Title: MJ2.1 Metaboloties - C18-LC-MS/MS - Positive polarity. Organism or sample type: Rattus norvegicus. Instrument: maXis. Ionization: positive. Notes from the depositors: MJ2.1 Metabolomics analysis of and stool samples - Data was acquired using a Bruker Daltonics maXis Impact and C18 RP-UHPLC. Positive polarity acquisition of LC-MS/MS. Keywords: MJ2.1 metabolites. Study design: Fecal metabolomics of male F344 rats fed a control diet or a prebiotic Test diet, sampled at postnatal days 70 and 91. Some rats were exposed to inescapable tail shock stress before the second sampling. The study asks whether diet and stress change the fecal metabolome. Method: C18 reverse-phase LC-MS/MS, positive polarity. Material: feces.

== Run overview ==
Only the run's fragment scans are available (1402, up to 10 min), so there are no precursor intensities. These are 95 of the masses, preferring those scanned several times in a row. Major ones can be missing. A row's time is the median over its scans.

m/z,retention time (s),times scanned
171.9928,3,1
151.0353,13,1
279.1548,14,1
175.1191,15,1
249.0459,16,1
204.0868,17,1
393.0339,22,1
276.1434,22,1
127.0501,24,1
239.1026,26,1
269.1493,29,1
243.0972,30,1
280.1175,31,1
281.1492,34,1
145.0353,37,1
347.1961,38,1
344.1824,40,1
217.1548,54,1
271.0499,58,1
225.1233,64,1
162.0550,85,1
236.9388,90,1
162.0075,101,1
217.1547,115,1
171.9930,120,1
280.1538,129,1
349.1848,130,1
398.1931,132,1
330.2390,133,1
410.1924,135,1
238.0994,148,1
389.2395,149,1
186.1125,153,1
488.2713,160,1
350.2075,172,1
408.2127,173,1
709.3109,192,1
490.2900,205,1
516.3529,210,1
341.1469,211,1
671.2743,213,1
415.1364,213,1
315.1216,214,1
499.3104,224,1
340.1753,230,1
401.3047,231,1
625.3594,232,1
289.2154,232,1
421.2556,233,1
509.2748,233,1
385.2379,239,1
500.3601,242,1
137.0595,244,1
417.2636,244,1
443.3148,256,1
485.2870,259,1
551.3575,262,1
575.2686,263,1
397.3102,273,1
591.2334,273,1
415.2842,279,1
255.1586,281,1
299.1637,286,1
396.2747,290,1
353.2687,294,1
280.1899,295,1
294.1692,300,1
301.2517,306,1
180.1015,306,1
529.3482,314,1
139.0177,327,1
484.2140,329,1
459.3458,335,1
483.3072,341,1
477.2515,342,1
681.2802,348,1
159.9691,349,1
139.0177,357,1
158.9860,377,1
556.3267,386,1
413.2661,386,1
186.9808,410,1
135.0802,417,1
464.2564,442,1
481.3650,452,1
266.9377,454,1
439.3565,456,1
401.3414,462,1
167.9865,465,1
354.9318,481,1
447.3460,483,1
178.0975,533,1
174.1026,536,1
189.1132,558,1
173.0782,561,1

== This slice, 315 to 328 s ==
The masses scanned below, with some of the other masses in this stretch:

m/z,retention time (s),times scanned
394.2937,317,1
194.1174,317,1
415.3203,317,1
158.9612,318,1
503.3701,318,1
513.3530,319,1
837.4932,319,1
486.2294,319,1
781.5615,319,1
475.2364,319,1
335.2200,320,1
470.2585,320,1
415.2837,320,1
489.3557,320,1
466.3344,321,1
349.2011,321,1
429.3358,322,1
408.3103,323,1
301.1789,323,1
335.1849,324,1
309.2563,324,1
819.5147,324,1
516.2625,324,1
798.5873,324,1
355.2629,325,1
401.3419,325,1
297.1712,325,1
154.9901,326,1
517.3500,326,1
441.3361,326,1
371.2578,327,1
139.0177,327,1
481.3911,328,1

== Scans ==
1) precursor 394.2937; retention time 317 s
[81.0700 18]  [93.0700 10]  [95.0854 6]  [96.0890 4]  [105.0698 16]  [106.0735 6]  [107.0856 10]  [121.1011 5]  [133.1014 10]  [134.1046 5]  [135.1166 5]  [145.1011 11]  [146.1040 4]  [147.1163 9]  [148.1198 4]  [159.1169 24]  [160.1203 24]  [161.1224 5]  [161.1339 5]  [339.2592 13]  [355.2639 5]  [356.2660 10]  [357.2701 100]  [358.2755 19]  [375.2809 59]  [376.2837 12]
Small ions: 159.1169 C12H15+, 147.1163 C11H15+, 145.1011 C11H13+, 135.1166 C10H15+, 133.1014 C10H13+, 107.0856 C8H11+, 105.0698 C8H9+, 95.0854 C7H11+, 93.0700 C7H9+, 81.0700 C6H9+. No confident formula. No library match.

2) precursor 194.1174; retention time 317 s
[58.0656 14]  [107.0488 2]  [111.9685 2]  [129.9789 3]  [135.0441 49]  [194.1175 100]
[M]+ of C11H16NO2; best candidate, uncertain: (4-carboxyphenyl)methyl-trimethylazanium, C[N+](C)(C)Cc1ccc(C(=O)O)cc1. Confidence 0.58.
Peak formulas, by exact mass:
  m/z 58.0656 C3H8N+
  m/z 107.0488 C7H7O+
  m/z 135.0441 C8H7O2+
  m/z 194.1175 C11H16NO2+ precursor
Candidates for C11H16NO2 [M]+, with the chance of each:
  (4-carboxyphenyl)methyl-trimethylazanium, C[N+](C)(C)Cc1ccc(C(=O)O)cc1, p=0.58
  (3-carboxyphenyl)methyl-trimethylazanium, C[N+](C)(C)Cc1cccc(C(=O)O)c1, p=0.06
  other, p=0.36

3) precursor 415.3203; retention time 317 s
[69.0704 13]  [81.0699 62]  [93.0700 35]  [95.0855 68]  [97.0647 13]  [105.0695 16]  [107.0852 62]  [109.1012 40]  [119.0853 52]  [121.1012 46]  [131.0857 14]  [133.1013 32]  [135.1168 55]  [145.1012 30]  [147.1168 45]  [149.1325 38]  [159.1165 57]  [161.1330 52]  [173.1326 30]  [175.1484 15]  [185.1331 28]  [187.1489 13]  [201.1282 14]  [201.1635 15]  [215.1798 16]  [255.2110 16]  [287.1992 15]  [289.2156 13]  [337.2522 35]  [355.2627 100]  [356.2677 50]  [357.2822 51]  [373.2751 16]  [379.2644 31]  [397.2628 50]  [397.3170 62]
Losses from the precursor: C3H6 to 373.2751. Small ions: 173.1326 C13H17+, 161.1330 C12H17+, 159.1165 C12H15+, 149.1325 C11H17+, 147.1168 C11H15+, 145.1012 C11H13+, 135.1168 C10H15+, 133.1013 C10H13+, 131.0857 C10H11+, 121.1012 C9H13+, 119.0853 C9H11+, 109.1012 C8H13+, 107.0852 C8H11+, 105.0695 C8H9+, 95.0855 C7H11+, 93.0700 C7H9+, 81.0699 C6H9+, 69.0704 C5H9+. No confident formula. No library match.

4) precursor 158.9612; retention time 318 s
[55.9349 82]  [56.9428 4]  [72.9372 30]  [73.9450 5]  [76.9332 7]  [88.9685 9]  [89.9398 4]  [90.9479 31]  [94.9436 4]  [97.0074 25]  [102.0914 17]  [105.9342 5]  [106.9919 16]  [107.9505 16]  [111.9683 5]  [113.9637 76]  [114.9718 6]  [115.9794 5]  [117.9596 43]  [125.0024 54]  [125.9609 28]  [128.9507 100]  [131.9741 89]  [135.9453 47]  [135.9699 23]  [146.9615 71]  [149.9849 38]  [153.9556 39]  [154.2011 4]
Likely inorganic or metal-containing ion. Confidence 0.80.

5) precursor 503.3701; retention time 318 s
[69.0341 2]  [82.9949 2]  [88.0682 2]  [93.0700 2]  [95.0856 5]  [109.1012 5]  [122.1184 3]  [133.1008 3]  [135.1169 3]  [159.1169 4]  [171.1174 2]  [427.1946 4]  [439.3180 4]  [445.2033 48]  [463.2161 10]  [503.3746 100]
Small ions: 171.1174 C13H15+, 159.1169 C12H15+, 135.1169 C10H15+, 133.1008 C10H13+, 109.1012 C8H13+, 95.0856 C7H11+. No confident formula. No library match.

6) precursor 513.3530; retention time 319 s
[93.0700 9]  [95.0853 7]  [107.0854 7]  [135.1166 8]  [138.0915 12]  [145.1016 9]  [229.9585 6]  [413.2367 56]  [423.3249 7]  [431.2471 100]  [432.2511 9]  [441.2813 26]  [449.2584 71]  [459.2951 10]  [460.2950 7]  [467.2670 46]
Small ions: 145.1016 C11H13+, 138.0915 C8H12NO+, 135.1166 C10H15+, 107.0854 C8H11+, 95.0853 C7H11+, 93.0700 C7H9+. No confident formula. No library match.

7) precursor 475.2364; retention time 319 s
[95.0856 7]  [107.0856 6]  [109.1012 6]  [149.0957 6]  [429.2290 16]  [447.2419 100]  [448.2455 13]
Losses from the precursor: CO to 447.2419. Small ions: 109.1012 C8H13+, 107.0856 C8H11+, 95.0856 C7H11+. No confident formula. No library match.

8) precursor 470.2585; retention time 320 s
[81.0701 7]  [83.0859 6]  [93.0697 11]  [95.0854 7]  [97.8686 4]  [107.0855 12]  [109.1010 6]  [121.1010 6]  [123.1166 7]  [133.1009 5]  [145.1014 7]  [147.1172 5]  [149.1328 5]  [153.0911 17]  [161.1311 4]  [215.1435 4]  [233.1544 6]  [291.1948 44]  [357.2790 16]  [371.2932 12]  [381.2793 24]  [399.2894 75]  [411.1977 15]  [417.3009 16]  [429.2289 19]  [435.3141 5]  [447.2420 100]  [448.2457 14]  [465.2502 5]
Small ions: 147.1172 C11H15+, 145.1014 C11H13+, 123.1166 C9H15+, 121.1010 C9H13+, 109.1010 C8H13+, 107.0855 C8H11+, 95.0854 C7H11+, 93.0697 C7H9+, 83.0859 C6H11+, 81.0701 C6H9+. No confident formula. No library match.

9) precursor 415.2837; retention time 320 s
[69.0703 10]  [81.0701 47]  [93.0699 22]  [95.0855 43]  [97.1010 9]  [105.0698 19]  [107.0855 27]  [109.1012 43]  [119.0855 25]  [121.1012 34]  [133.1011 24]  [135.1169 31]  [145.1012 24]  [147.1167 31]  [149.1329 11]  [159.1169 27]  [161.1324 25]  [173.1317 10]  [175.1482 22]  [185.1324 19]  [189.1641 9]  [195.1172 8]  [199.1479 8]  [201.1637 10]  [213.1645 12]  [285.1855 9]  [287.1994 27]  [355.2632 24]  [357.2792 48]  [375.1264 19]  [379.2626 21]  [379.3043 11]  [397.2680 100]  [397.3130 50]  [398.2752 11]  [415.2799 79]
Ion C24H40NaO4+, likely [M+Na]+ of C24H40O4; structure open. Confidence 0.85. Likely class: Steroids and steroid derivatives.
Peak formulas, by exact mass:
  m/z 69.0703 C5H9+
  m/z 81.0701 C6H9+
  m/z 93.0699 C7H9+
  m/z 95.0855 C7H11+
  m/z 97.1010 C7H13+
  m/z 105.0698 C8H9+
  m/z 107.0855 C8H11+
  m/z 109.1012 C8H13+
  m/z 119.0855 C9H11+
  m/z 121.1012 C9H13+
  m/z 133.1011 C10H13+
  m/z 135.1169 C10H15+
  m/z 145.1012 C11H13+
  m/z 147.1167 C11H15+
  m/z 149.1329 C11H17+
  m/z 159.1169 C12H15+
  m/z 161.1324 C12H17+
  m/z 173.1317 C13H17+
  m/z 175.1482 C13H19+
  m/z 185.1324 C14H17+
  m/z 189.1641 C14H21+
  m/z 195.1172 C15H15+
  m/z 199.1479 C15H19+
  m/z 201.1637 C15H21+
  m/z 213.1645 C16H21+
  m/z 355.2632 C24H35O2+
  m/z 357.2792 C24H37O2+
  m/z 415.2799 C24H40NaO4+ precursor
Candidates for C24H40O4 [M+Na]+, with the chance of each:
  Isodeoxycholic acid, CC(CCC(=O)O)C1CCC2C3C(O)CC4CCCCC4(C)C3CC(O)C12C, p=0.11
  Deoxycholic acid, CC(CCC(=O)O)C1CCC2C3CCC4CC(O)CCC4(C)C3CC(O)C12C, p=0.07
  3alpha,7alpha,12alpha-Trihydroxy-5beta-cholan-24-al, CC(CCC=O)C1CCC2C3C(O)CC4CC(O)CCC4(C)C3CC(O)C12C, p=0.06
  CC(CCC(=O)O)C1CCC2C3CCC4CC(O)CCC4(C)C3C(O)CC12C, p=0.05
  Avideoxycholic acid, CC(CCC(=O)O)C1C(O)CC2C3CCC4CC(O)CCC4(C)C3CCC21C, p=0.05
  other, p=0.66

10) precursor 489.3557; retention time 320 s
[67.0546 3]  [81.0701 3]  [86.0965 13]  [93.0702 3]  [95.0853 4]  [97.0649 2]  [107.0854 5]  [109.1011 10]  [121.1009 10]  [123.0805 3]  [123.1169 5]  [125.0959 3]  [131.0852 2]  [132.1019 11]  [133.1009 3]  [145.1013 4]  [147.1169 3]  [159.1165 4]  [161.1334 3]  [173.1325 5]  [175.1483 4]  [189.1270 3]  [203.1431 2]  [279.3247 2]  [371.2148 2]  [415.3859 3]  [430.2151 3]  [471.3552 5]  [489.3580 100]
Small ions: 173.1325 C13H17+, 159.1165 C12H15+, 147.1169 C11H15+, 145.1013 C11H13+, 133.1009 C10H13+, 132.1019 C6H14NO2+, 131.0852 C10H11+, 123.1169 C9H15+, 123.0805 C8H11O+, 121.1009 C9H13+, 109.1011 C8H13+, 107.0854 C8H11+, 97.0649 C6H9O+, 95.0853 C7H11+, 93.0702 C7H9+, 86.0965 C5H12N+, 81.0701 C6H9+, 67.0546 C5H7+. Often a marker: 86.0965 (leucine or isoleucine immonium); isomers are possible. No confident formula. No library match.

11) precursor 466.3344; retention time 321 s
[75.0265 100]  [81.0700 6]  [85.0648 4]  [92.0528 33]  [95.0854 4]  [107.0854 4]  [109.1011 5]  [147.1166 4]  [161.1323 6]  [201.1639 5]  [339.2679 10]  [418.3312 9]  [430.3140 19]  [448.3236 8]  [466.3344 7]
[M+H]+ of C27H47NO3S; a weak lead is CSCCNC(=O)CCC(C)C1CCC2C3CCC4CC(O)CCC4(C)C3CC(O)C12C or something close to it. Confidence 0.52. Likely class: Steroids and steroid derivatives.
Peak formulas, by exact mass:
  m/z 75.0265 C3H7S+
  m/z 81.0700 C6H9+
  m/z 85.0648 C5H9O+
  m/z 92.0528 C3H10NS+
  m/z 95.0854 C7H11+
  m/z 107.0854 C8H11+
  m/z 109.1011 C8H13+
  m/z 147.1166 C11H15+
  m/z 161.1323 C12H17+
  m/z 201.1639 C15H21+
  m/z 339.2679 C24H35O+
  m/z 418.3312 C26H44NO3+
  m/z 430.3140 C27H44NOS+
  m/z 448.3236 C27H46NO2S+
  m/z 466.3344 C27H48NO3S+ precursor
Candidates for C27H47NO3S [M+H]+, with the chance of each:
  CSCCNC(=O)CCC(C)C1CCC2C3CCC4CC(O)CCC4(C)C3CC(O)C12C, p=0.27
  CSCCNC(=O)CCC(C)C1CCC2C3C(O)CC4CC(O)CCC4(C)C3CCC12C, p=0.19
  other, p=0.54

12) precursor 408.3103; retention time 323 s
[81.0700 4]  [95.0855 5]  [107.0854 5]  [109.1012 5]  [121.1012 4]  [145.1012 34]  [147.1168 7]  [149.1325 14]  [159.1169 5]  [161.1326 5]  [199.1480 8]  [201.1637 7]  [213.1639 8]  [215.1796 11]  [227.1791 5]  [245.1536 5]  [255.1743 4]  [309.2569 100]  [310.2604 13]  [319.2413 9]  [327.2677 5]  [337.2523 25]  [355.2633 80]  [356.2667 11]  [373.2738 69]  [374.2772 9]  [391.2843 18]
[M+NH4]+ of C24H38O4. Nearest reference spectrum 12-Ketolithocholic acid, CC(CCC(=O)O)C1CCC2C3CCC4CC(O)CCC4(C)C3CC(=O)C12C; the fit is partial, so an isomer is as likely. Belongs to Steroids and steroid derivatives.
Peak formulas, by exact mass:
  m/z 81.0700 C6H9+
  m/z 95.0855 C7H11+
  m/z 107.0854 C8H11+
  m/z 109.1012 C8H13+
  m/z 121.1012 C9H13+
  m/z 145.1012 C11H13+
  m/z 147.1168 C11H15+
  m/z 149.1325 C11H17+
  m/z 159.1169 C12H15+
  m/z 161.1326 C12H17+
  m/z 199.1480 C15H19+
  m/z 201.1637 C15H21+
  m/z 213.1639 C16H21+
  m/z 215.1796 C16H23+
  m/z 309.2569 C23H33+
  m/z 337.2523 C24H33O+
  m/z 355.2633 C24H35O2+
  m/z 373.2738 C24H37O3+
  m/z 391.2843 C24H39O4+

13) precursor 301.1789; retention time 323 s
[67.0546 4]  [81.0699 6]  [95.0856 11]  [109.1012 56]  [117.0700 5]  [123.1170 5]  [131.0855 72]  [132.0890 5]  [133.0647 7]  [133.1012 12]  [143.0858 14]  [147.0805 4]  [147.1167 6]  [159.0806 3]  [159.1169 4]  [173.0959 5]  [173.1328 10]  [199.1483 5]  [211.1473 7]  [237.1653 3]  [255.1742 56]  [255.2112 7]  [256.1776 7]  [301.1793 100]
The ion is C19H25O3+. Confidence 1.00. Likely class: Prenol lipids.
Peak formulas, by exact mass:
  m/z 67.0546 C5H7+
  m/z 81.0699 C6H9+
  m/z 95.0856 C7H11+
  m/z 109.1012 C8H13+
  m/z 117.0700 C9H9+
  m/z 123.1170 C9H15+
  m/z 131.0855 C10H11+
  m/z 133.0647 C9H9O+
  m/z 133.1012 C10H13+
  m/z 143.0858 C11H11+
  m/z 147.0805 C10H11O+
  m/z 147.1167 C11H15+
  m/z 159.0806 C11H11O+
  m/z 159.1169 C12H15+
  m/z 173.0959 C12H13O+
  m/z 173.1328 C13H17+
  m/z 199.1483 C15H19+
  m/z 211.1473 C16H19+
  m/z 255.1742 C18H23O+
  m/z 301.1793 C19H25O3+ precursor

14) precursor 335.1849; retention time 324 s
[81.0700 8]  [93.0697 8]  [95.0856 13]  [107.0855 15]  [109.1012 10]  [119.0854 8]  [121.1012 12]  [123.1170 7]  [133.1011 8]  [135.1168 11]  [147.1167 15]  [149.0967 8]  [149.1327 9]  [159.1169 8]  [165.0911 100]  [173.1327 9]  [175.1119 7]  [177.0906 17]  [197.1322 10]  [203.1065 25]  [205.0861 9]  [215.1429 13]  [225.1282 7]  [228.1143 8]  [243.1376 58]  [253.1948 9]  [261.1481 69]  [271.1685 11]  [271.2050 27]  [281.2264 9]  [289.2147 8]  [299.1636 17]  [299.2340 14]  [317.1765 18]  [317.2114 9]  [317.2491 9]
The ion is C19H27O5+. Confidence 1.00.
Peak formulas, by exact mass:
  m/z 81.0700 C6H9+
  m/z 93.0697 C7H9+
  m/z 95.0856 C7H11+
  m/z 107.0855 C8H11+
  m/z 109.1012 C8H13+
  m/z 119.0854 C9H11+
  m/z 121.1012 C9H13+
  m/z 123.1170 C9H15+
  m/z 133.1011 C10H13+
  m/z 135.1168 C10H15+
  m/z 147.1167 C11H15+
  m/z 149.0967 C10H13O+
  m/z 149.1327 C11H17+
  m/z 159.1169 C12H15+
  m/z 165.0911 C10H13O2+
  m/z 173.1327 C13H17+
  m/z 175.1119 C12H15O+
  m/z 177.0906 C11H13O2+
  m/z 197.1322 C15H17+
  m/z 203.1065 C13H15O2+
  m/z 205.0861 C12H13O3+
  m/z 215.1429 C15H19O+
  m/z 225.1282 C16H17O+
  m/z 243.1376 C16H19O2+
  m/z 261.1481 C16H21O3+
  m/z 271.1685 C18H23O2+
  m/z 299.1636 C19H23O3+

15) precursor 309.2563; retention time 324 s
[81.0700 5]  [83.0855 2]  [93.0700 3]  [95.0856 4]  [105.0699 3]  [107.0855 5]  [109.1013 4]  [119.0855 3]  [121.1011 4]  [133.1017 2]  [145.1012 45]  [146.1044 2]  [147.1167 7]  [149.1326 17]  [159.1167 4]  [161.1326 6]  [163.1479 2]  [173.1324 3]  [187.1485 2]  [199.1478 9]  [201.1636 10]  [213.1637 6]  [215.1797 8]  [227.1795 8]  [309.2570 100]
Ion formula probably C23H33+. Another ion of the same compound would help confirm this. Confidence 0.84.
Peak formulas, by exact mass:
  m/z 81.0700 C6H9+
  m/z 83.0855 C6H11+
  m/z 93.0700 C7H9+
  m/z 95.0856 C7H11+
  m/z 105.0699 C8H9+
  m/z 107.0855 C8H11+
  m/z 109.1013 C8H13+
  m/z 119.0855 C9H11+
  m/z 121.1011 C9H13+
  m/z 133.1017 C10H13+
  m/z 145.1012 C11H13+
  m/z 147.1167 C11H15+
  m/z 149.1326 C11H17+
  m/z 159.1167 C12H15+
  m/z 161.1326 C12H17+
  m/z 163.1479 C12H19+
  m/z 173.1324 C13H17+
  m/z 187.1485 C14H19+
  m/z 199.1478 C15H19+
  m/z 201.1636 C15H21+
  m/z 213.1637 C16H21+
  m/z 215.1797 C16H23+
  m/z 227.1795 C17H23+
  m/z 309.2570 C23H33+ precursor

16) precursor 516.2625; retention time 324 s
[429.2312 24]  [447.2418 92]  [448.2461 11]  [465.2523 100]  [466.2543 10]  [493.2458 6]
Ranked ion formulas (unconfirmed): C25H42NO8S+ 0.72. If C25H42NO8S+: assigned product ions: 447.2418 C22H39O7S+, 429.2312 C22H37O6S+. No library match.

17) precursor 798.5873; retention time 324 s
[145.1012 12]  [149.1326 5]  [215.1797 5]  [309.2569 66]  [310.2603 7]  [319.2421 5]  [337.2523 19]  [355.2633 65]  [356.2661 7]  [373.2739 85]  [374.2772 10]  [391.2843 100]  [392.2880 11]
Elutes with scan 12, and together they fit one molecule, C24H38O4, as [M+NH4]+ there and [2M+NH4]+ here. [2M+NH4]+ of C24H38O4; best candidate, uncertain: 12-Ketolithocholic acid, CC(CCC(=O)O)C1CCC2C3CCC4CC(O)CCC4(C)C3CC(=O)C12C. Confidence 0.54. Likely class: Steroids and steroid derivatives. Another ion of the same compound would help confirm this.
Peak formulas, by exact mass:
  m/z 145.1012 C11H13+
  m/z 149.1326 C11H17+
  m/z 215.1797 C16H23+
  m/z 309.2569 C23H33+
  m/z 319.2421 C24H31+
  m/z 337.2523 C24H33O+
  m/z 355.2633 C24H35O2+
  m/z 373.2739 C24H37O3+
  m/z 391.2843 C24H39O4+

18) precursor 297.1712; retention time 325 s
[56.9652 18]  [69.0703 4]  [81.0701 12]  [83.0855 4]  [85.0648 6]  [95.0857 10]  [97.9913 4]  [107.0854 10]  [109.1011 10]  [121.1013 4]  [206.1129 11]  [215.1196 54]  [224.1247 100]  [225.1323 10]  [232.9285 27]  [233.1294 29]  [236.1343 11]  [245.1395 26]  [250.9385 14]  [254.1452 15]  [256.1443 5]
Small ions: 109.1011 C8H13+, 107.0854 C8H11+, 95.0857 C7H11+, 85.0648 C5H9O+, 81.0701 C6H9+. No confident formula. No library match.

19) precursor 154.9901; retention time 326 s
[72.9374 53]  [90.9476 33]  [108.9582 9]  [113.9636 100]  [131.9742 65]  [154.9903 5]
Likely inorganic or metal-containing ion. Confidence 0.80.

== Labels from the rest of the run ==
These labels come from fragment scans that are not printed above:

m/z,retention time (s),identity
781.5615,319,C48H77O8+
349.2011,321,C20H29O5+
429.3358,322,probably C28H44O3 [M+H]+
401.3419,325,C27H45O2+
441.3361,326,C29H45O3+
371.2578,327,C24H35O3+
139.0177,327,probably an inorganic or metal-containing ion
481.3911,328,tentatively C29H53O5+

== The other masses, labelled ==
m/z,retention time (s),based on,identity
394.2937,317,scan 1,unknown
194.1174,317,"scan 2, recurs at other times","tentatively (4-carboxyphenyl)methyl-trimethylazanium, C11H16NO2 [M]+, usually a lab contaminant (perhaps background, or a peak's tail)"
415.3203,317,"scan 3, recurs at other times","unknown (perhaps background, or a peak's tail)"
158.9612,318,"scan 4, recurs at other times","probably an inorganic or metal-containing ion (perhaps background, or a peak's tail)"
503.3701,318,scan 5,unknown
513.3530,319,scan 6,unknown
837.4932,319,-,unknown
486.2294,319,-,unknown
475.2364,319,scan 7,unknown
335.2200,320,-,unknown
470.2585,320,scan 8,unknown
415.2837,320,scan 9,probably C24H40O4 [M+Na]+
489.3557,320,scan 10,unknown
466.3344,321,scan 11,"tentatively CSCCNC(=O)CCC(C)C1CCC2C3CCC4CC(O)CCC4(C)C3CC(O)C12C or an isomer, C27H47NO3S [M+H]+"
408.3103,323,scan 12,"tentatively 12-Ketolithocholic acid or an isomer, C24H38O4 [M+NH4]+"
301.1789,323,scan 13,C19H25O3+
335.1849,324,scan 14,C19H27O5+
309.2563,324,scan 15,tentatively C23H33+
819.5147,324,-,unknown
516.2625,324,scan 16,unknown
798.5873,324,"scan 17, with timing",probably [2M+NH4]+ of the molecule that gives 408.3103 (tentatively 12-Ketolithocholic acid or an isomer)
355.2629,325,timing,probably [M+H-2H2O]+ of the molecule that gives 408.3103 (tentatively 12-Ketolithocholic acid or an isomer)
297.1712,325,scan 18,unknown
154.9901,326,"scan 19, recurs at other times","probably an inorganic or metal-containing ion (perhaps background, or a peak's tail)"
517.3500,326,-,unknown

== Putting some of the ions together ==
- At 323 s, 3 masses probably come from one molecule, tentatively 12-Ketolithocholic acid or an isomer (C24H38O4): 408.3103 [M+NH4]+, 355.2629 [M+H-2H2O]+ and 798.5873 [2M+NH4]+.